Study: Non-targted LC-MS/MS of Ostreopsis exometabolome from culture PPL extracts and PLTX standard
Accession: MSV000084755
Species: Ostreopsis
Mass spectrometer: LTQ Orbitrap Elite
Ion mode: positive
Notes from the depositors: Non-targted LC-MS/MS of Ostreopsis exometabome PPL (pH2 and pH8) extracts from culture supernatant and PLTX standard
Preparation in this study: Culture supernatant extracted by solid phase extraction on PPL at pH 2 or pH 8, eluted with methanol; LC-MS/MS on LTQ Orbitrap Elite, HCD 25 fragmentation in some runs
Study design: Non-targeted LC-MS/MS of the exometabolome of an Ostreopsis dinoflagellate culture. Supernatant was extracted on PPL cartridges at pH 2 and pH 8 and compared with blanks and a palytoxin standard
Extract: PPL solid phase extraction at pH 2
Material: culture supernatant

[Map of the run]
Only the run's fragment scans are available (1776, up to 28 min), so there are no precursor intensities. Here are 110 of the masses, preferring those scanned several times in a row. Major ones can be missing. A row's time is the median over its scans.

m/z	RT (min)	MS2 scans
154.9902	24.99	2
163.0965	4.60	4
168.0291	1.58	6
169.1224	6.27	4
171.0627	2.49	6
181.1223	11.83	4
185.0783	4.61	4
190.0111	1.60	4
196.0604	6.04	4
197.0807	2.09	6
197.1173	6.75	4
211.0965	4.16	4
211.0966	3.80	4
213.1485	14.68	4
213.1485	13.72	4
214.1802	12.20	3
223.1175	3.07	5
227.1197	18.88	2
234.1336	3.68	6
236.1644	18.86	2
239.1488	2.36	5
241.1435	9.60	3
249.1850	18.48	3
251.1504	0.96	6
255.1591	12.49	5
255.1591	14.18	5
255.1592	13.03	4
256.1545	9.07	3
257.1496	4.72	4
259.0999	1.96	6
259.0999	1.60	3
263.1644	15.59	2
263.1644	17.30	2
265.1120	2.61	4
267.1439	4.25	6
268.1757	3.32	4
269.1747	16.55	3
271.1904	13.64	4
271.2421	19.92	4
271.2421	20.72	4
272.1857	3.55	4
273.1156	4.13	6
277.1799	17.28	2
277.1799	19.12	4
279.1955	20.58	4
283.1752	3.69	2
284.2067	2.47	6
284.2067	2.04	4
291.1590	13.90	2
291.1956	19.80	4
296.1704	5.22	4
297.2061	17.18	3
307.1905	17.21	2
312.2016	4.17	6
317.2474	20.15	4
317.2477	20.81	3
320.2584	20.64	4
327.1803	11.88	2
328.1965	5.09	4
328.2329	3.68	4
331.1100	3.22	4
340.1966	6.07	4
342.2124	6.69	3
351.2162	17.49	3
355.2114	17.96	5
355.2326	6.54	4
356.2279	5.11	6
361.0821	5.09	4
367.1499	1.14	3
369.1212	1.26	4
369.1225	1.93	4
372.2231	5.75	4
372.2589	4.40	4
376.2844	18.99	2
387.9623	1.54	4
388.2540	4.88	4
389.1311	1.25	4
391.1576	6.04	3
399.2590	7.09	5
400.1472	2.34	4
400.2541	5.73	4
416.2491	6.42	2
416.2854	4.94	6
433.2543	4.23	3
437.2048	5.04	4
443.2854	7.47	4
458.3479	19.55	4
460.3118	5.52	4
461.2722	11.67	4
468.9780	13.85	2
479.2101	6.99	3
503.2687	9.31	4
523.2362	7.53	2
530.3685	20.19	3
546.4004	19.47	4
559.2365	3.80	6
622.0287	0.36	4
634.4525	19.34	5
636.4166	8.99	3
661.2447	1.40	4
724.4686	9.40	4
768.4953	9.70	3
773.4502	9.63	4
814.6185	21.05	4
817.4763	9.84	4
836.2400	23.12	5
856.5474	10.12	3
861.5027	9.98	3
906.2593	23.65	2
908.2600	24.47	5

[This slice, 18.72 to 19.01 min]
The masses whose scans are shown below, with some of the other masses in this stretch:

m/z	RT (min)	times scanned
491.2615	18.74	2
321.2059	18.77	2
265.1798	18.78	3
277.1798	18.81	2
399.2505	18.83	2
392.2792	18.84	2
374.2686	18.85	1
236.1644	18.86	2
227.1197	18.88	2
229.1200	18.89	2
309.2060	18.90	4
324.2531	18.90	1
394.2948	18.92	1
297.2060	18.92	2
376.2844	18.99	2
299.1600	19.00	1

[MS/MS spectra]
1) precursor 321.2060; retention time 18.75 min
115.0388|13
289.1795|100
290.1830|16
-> Likely formula C19H28O4 ([M+H]+, ion C19H29O4+). Confidence 0.99.
Ranked candidates for C19H28O4 [M+H]+: methyl 4-(3,5-ditert-butyl-4-hydroxyphenyl)-4-oxobutanoate, COC(=O)CCC(=O)c1cc(C(C)(C)C)c(O)c(C(C)(C)C)c1: 48%; COC(=O)CCC(=O)c1ccc(OCC(C)C)c(C(C)(C)C)c1: 3%; not listed: 49%
Peak formulas, by exact mass: 289.1795 C18H25O3+; 115.0388 C5H7O3+

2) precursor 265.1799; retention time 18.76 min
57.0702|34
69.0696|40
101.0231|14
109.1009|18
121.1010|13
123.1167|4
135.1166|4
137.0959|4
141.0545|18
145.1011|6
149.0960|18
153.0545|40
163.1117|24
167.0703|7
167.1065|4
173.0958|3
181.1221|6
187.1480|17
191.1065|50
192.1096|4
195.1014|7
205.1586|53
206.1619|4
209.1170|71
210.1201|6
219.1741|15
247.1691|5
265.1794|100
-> Composition C16H25O3+; not identified further. Confidence 0.99.
Peak formulas, by exact mass: 265.1794 precursor; 247.1691 C16H23O2+; 219.1741 C15H23O+; 209.1170 C12H17O3+; 205.1586 C14H21O+; 195.1014 C11H15O3+; 191.1065 C12H15O2+; 187.1480 C14H19+; 181.1221 C11H17O2+; 167.1065 C10H15O2+; 167.0703 C9H11O3+; 163.1117 C11H15O+; 153.0545 C8H9O3+; 149.0960 C10H13O+; 145.1011 C11H13+; 141.0545 C7H9O3+; 137.0959 C9H13O+; 135.1166 C10H15+; 123.1167 C9H15+; 121.1010 C9H13+; 109.1009 C8H13+; 101.0231 C4H5O3+; 69.0696 C5H9+; 57.0702 C4H9+

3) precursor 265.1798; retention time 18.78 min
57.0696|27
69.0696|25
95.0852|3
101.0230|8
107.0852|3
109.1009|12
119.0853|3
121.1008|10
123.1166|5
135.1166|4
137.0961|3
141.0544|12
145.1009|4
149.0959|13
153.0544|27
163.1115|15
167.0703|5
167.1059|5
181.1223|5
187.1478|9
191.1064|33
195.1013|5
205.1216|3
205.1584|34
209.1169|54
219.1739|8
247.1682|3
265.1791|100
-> Composition C16H25O3+; not identified further. Confidence 0.99.
Peak formulas, by exact mass: 265.1791 precursor; 247.1682 C16H23O2+; 219.1739 C15H23O+; 209.1169 C12H17O3+; 205.1584 C14H21O+; 205.1216 C13H17O2+; 195.1013 C11H15O3+; 191.1064 C12H15O2+; 187.1478 C14H19+; 181.1223 C11H17O2+; 167.1059 C10H15O2+; 167.0703 C9H11O3+; 163.1115 C11H15O+; 153.0544 C8H9O3+; 149.0959 C10H13O+; 145.1009 C11H13+; 141.0544 C7H9O3+; 137.0961 C9H13O+; 135.1166 C10H15+; 123.1166 C9H15+; 121.1008 C9H13+; 119.0853 C9H11+; 109.1009 C8H13+; 107.0852 C8H11+; 101.0230 C4H5O3+; 95.0852 C7H11+; 69.0696 C5H9+; 57.0696 C4H9+

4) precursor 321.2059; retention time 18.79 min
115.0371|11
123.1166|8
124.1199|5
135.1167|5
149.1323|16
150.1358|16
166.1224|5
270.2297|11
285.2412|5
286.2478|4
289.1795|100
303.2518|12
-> Likely formula C19H28O4 ([M+H]+, ion C19H29O4+). Confidence 0.81.
Peak formulas, by exact mass: 289.1795 C18H25O3+; 149.1323 C11H17+; 135.1167 C10H15+; 123.1166 C9H15+

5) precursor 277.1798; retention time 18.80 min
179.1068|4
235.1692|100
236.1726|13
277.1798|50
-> Likely formula C17H24O3 ([M+H]+, ion C17H25O3+). Confidence 0.74.
Ranked candidates for C17H24O3 [M+H]+: (3,6-ditert-butyl-2-formylphenyl) acetate, CC(=O)Oc1c(C(C)(C)C)ccc(C(C)(C)C)c1C=O: 9%; (2,6-ditert-butyl-4-formylphenyl) acetate, CC(=O)Oc1c(C(C)(C)C)cc(C=O)cc1C(C)(C)C: 4%; CC(=O)OC=C1C=C(C(C)(C)C)C(=O)C(C(C)(C)C)=C1: 3%; not listed: 84%
Peak formulas, by exact mass: 277.1798 precursor; 235.1692 C15H23O2+; 179.1068 C11H15O2+

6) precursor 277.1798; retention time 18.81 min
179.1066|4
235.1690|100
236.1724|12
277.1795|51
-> Likely formula C17H24O3 ([M+H]+, ion C17H25O3+). Confidence 0.74.
Ranked candidates for C17H24O3 [M+H]+: (3,6-ditert-butyl-2-formylphenyl) acetate, CC(=O)Oc1c(C(C)(C)C)ccc(C(C)(C)C)c1C=O: 9%; (2,6-ditert-butyl-4-formylphenyl) acetate, CC(=O)Oc1c(C(C)(C)C)cc(C=O)cc1C(C)(C)C: 4%; CC(=O)OC=C1C=C(C(C)(C)C)C(=O)C(C(C)(C)C)=C1: 3%; not listed: 84%
Peak formulas, by exact mass: 277.1795 precursor; 235.1690 C15H23O2+; 179.1066 C11H15O2+

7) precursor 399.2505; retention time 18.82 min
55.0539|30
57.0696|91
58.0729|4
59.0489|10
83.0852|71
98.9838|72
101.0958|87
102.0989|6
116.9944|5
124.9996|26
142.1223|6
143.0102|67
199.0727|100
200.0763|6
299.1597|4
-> [M+H]+ of Tri(butoxyethyl)phosphate (C18H39O7P); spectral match. CCCCOCCOP(=O)(OCCOCCCC)OCCOCCCC.
Peak formulas, by exact mass: 199.0727 C6H16O5P+; 143.0102 C2H8O5P+; 124.9996 C2H6O4P+; 101.0958 C6H13O+; 98.9838 H4O4P+; 83.0852 C6H11+; 59.0489 C3H7O+; 57.0696 C4H9+; 55.0539 C4H7+

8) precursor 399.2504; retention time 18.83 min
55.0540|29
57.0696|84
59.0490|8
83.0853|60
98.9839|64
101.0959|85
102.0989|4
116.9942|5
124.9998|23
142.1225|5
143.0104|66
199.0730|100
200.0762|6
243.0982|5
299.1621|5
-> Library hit: Tri(butoxyethyl)phosphate; C18H39O7P; [M+H]+; O(CCOCCCC)P(=O)(OCCOCCCC)OCCOCCCC. (Organic acids and derivatives > Organic phosphoric acids and derivatives).
Peak formulas, by exact mass: 299.1621 C12H28O6P+; 243.0982 C8H20O6P+; 199.0730 C6H16O5P+; 143.0104 C2H8O5P+; 124.9998 C2H6O4P+; 101.0959 C6H13O+; 98.9839 H4O4P+; 83.0853 C6H11+; 59.0490 C3H7O+; 57.0696 C4H9+; 55.0540 C4H7+

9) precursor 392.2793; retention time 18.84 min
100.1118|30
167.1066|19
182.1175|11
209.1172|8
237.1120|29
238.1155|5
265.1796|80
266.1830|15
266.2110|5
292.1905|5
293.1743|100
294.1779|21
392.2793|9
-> Likely formula C23H37NO4 ([M+H]+, ion C23H38NO4+). Confidence 0.94.
Peak formulas, by exact mass: 392.2793 precursor; 293.1743 C17H25O4+; 292.1905 C17H26NO3+; 266.2110 C16H28NO2+; 265.1796 C16H25O3+; 237.1120 C13H17O4+; 209.1172 C12H17O3+; 182.1175 C10H16NO2+; 167.1066 C10H15O2+; 100.1118 C6H14N+

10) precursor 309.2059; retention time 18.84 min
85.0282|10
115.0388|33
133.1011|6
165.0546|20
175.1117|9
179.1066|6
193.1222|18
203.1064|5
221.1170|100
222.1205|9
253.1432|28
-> Likely formula C18H28O4 ([M+H]+, ion C18H29O4+). Confidence 0.82.
Peak formulas, by exact mass: 253.1432 C14H21O4+; 221.1170 C13H17O3+; 193.1222 C12H17O2+; 179.1066 C11H15O2+; 175.1117 C12H15O+; 165.0546 C9H9O3+; 133.1011 C10H13+; 115.0388 C5H7O3+; 85.0282 C4H5O2+

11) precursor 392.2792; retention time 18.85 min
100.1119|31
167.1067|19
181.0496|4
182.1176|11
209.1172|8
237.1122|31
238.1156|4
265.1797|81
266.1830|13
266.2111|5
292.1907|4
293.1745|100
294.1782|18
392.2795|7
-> Likely formula C23H37NO4 ([M+H]+, ion C23H38NO4+). Confidence 0.94.
Peak formulas, by exact mass: 392.2795 precursor; 293.1745 C17H25O4+; 292.1907 C17H26NO3+; 266.2111 C16H28NO2+; 265.1797 C16H25O3+; 237.1122 C13H17O4+; 209.1172 C12H17O3+; 182.1176 C10H16NO2+; 181.0496 C9H9O4+; 167.1067 C10H15O2+; 100.1119 C6H14N+

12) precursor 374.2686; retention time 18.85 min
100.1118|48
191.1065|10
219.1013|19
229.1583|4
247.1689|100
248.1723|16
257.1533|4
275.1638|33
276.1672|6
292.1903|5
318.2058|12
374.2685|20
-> Likely formula C23H35NO3 ([M+H]+, ion C23H36NO3+). Confidence 0.88.
Peak formulas, by exact mass: 374.2685 precursor; 318.2058 C19H28NO3+; 292.1903 C17H26NO3+; 275.1638 C17H23O3+; 257.1533 C17H21O2+; 247.1689 C16H23O2+; 229.1583 C16H21O+; 219.1013 C13H15O3+; 191.1065 C12H15O2+; 100.1118 C6H14N+

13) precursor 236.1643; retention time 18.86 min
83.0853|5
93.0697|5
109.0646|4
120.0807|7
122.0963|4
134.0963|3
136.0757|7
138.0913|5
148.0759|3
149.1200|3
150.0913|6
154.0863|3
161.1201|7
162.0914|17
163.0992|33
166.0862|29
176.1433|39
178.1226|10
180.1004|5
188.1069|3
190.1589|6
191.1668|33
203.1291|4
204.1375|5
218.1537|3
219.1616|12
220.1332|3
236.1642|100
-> Likely formula C14H21NO2 ([M+H]+, ion C14H22NO2+). Confidence 0.94.
Peak formulas, by exact mass: 236.1642 precursor; 220.1332 C13H18NO2+; 219.1616 C14H21NO+•; 218.1537 C14H20NO+; 204.1375 C13H18NO+; 191.1668 C13H21N+•; 190.1589 C13H20N+; 188.1069 C12H14NO+; 178.1226 C11H16NO+; 176.1433 C12H18N+; 166.0862 C9H12NO2+; 163.0992 C10H13NO+•; 162.0914 C10H12NO+; 161.1201 C11H15N+•; 154.0863 C8H12NO2+; 150.0913 C9H12NO+; 148.0759 C9H10NO+; 138.0913 C8H12NO+; 136.0757 C8H10NO+; 134.0963 C9H12N+; 122.0963 C8H12N+; 120.0807 C8H10N+; 109.0646 C7H9O+; 93.0697 C7H9+; 83.0853 C6H11+

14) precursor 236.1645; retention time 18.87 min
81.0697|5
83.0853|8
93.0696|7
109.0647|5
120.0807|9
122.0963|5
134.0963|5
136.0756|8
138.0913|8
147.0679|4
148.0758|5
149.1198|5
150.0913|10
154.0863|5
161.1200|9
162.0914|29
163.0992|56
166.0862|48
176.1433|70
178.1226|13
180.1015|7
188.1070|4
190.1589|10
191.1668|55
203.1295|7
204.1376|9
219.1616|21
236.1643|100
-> Likely formula C14H21NO2 ([M+H]+, ion C14H22NO2+). Confidence 0.94.
Peak formulas, by exact mass: 236.1643 precursor; 219.1616 C14H21NO+•; 204.1376 C13H18NO+; 191.1668 C13H21N+•; 190.1589 C13H20N+; 188.1070 C12H14NO+; 180.1015 C10H14NO2+; 178.1226 C11H16NO+; 176.1433 C12H18N+; 166.0862 C9H12NO2+; 163.0992 C10H13NO+•; 162.0914 C10H12NO+; 161.1200 C11H15N+•; 154.0863 C8H12NO2+; 150.0913 C9H12NO+; 148.0758 C9H10NO+; 138.0913 C8H12NO+; 136.0756 C8H10NO+; 134.0963 C9H12N+; 122.0963 C8H12N+; 120.0807 C8H10N+; 109.0647 C7H9O+; 93.0696 C7H9+; 83.0853 C6H11+; 81.0697 C6H9+

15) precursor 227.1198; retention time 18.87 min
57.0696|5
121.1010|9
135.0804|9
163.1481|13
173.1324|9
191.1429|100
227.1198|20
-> Likely formula C13H19ClO ([M+H]+, ion C13H20ClO+). Confidence 0.95.
Peak formulas, by exact mass: 227.1198 precursor; 191.1429 C13H19O+; 173.1324 C13H17+; 163.1481 C12H19+; 135.0804 C9H11O+; 121.1010 C9H13+; 57.0696 C4H9+

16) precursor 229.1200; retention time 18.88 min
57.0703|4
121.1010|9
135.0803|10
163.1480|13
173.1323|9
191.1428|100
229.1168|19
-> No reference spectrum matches. No formula scored well. By mass alone: 173.1323 C13H17+, 135.0803 C9H11O+, 121.1010 C9H13+.

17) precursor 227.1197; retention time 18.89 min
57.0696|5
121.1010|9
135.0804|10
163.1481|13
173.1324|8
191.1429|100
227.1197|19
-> Likely formula C13H19ClO ([M+H]+, ion C13H20ClO+). Confidence 0.95.
Peak formulas, by exact mass: 227.1197 precursor; 191.1429 C13H19O+; 173.1324 C13H17+; 163.1481 C12H19+; 135.0804 C9H11O+; 121.1010 C9H13+; 57.0696 C4H9+

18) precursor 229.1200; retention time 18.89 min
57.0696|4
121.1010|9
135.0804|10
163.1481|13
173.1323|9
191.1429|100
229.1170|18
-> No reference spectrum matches. No formula scored well. By mass alone: 173.1323 C13H17+, 135.0804 C9H11O+, 121.1010 C9H13+.

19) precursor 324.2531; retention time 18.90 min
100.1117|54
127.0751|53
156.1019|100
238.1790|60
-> Likely formula C19H33NO3 ([M+H]+, ion C19H34NO3+). Confidence 0.78.
Peak formulas, by exact mass: 238.1790 C14H24NO2+; 156.1019 C8H14NO2+; 127.0751 C7H11O2+; 100.1117 C6H14N+

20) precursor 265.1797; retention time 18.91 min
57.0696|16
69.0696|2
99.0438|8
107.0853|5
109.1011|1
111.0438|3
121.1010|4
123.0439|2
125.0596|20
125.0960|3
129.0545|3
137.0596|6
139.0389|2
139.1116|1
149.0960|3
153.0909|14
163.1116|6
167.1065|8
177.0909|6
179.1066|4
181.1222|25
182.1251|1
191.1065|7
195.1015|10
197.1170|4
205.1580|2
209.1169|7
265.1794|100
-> Composition C16H25O3+; not identified further. Confidence 1.00.
Peak formulas, by exact mass: 265.1794 precursor; 209.1169 C12H17O3+; 205.1580 C14H21O+; 197.1170 C11H17O3+; 195.1015 C11H15O3+; 191.1065 C12H15O2+; 181.1222 C11H17O2+; 179.1066 C11H15O2+; 177.0909 C11H13O2+; 167.1065 C10H15O2+; 163.1116 C11H15O+; 153.0909 C9H13O2+; 149.0960 C10H13O+; 139.1116 C9H15O+; 139.0389 C7H7O3+; 137.0596 C8H9O2+; 129.0545 C6H9O3+; 125.0960 C8H13O+; 125.0596 C7H9O2+; 123.0439 C7H7O2+; 121.1010 C9H13+; 111.0438 C6H7O2+; 109.1011 C8H13+; 107.0853 C8H11+; 99.0438 C5H7O2+; 69.0696 C5H9+; 57.0696 C4H9+

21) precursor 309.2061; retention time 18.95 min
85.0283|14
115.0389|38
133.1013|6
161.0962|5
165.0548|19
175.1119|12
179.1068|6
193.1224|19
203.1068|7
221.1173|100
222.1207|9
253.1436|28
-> Likely formula C18H28O4 ([M+H]+, ion C18H29O4+). Confidence 0.82.
Peak formulas, by exact mass: 253.1436 C14H21O4+; 221.1173 C13H17O3+; 193.1224 C12H17O2+; 179.1068 C11H15O2+; 175.1119 C12H15O+; 165.0548 C9H9O3+; 161.0962 C11H13O+; 133.1013 C10H13+; 115.0389 C5H7O3+; 85.0283 C4H5O2+

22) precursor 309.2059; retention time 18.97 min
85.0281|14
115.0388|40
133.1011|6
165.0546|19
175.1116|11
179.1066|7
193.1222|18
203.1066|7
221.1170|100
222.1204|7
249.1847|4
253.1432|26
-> Likely formula C18H28O4 ([M+H]+, ion C18H29O4+). Confidence 0.82.
Peak formulas, by exact mass: 253.1432 C14H21O4+; 249.1847 C16H25O2+; 221.1170 C13H17O3+; 193.1222 C12H17O2+; 179.1066 C11H15O2+; 175.1116 C12H15O+; 165.0546 C9H9O3+; 133.1011 C10H13+; 115.0388 C5H7O3+; 85.0281 C4H5O2+

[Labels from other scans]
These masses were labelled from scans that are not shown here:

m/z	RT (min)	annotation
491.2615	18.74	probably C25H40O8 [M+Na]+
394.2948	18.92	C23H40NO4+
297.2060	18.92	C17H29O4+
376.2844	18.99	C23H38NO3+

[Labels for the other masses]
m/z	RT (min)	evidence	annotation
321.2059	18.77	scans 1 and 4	probably C19H28O4 [M+H]+
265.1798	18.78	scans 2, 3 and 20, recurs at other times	C16H25O3+ (perhaps background, or a peak's tail)
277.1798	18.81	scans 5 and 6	probably C17H24O3 [M+H]+
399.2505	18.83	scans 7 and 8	putatively Tri(butoxyethyl)phosphate, C18H39O7P [M+H]+, usually a lab contaminant
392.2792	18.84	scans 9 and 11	probably C23H37NO4 [M+H]+
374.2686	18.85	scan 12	probably C23H35NO3 [M+H]+
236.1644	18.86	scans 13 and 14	probably C14H21NO2 [M+H]+
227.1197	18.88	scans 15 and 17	probably C13H19ClO [M+H]+
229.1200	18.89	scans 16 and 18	not assigned
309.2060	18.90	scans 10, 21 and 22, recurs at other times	probably C18H28O4 [M+H]+ (perhaps background, or a peak's tail)
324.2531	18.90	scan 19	probably C19H33NO3 [M+H]+
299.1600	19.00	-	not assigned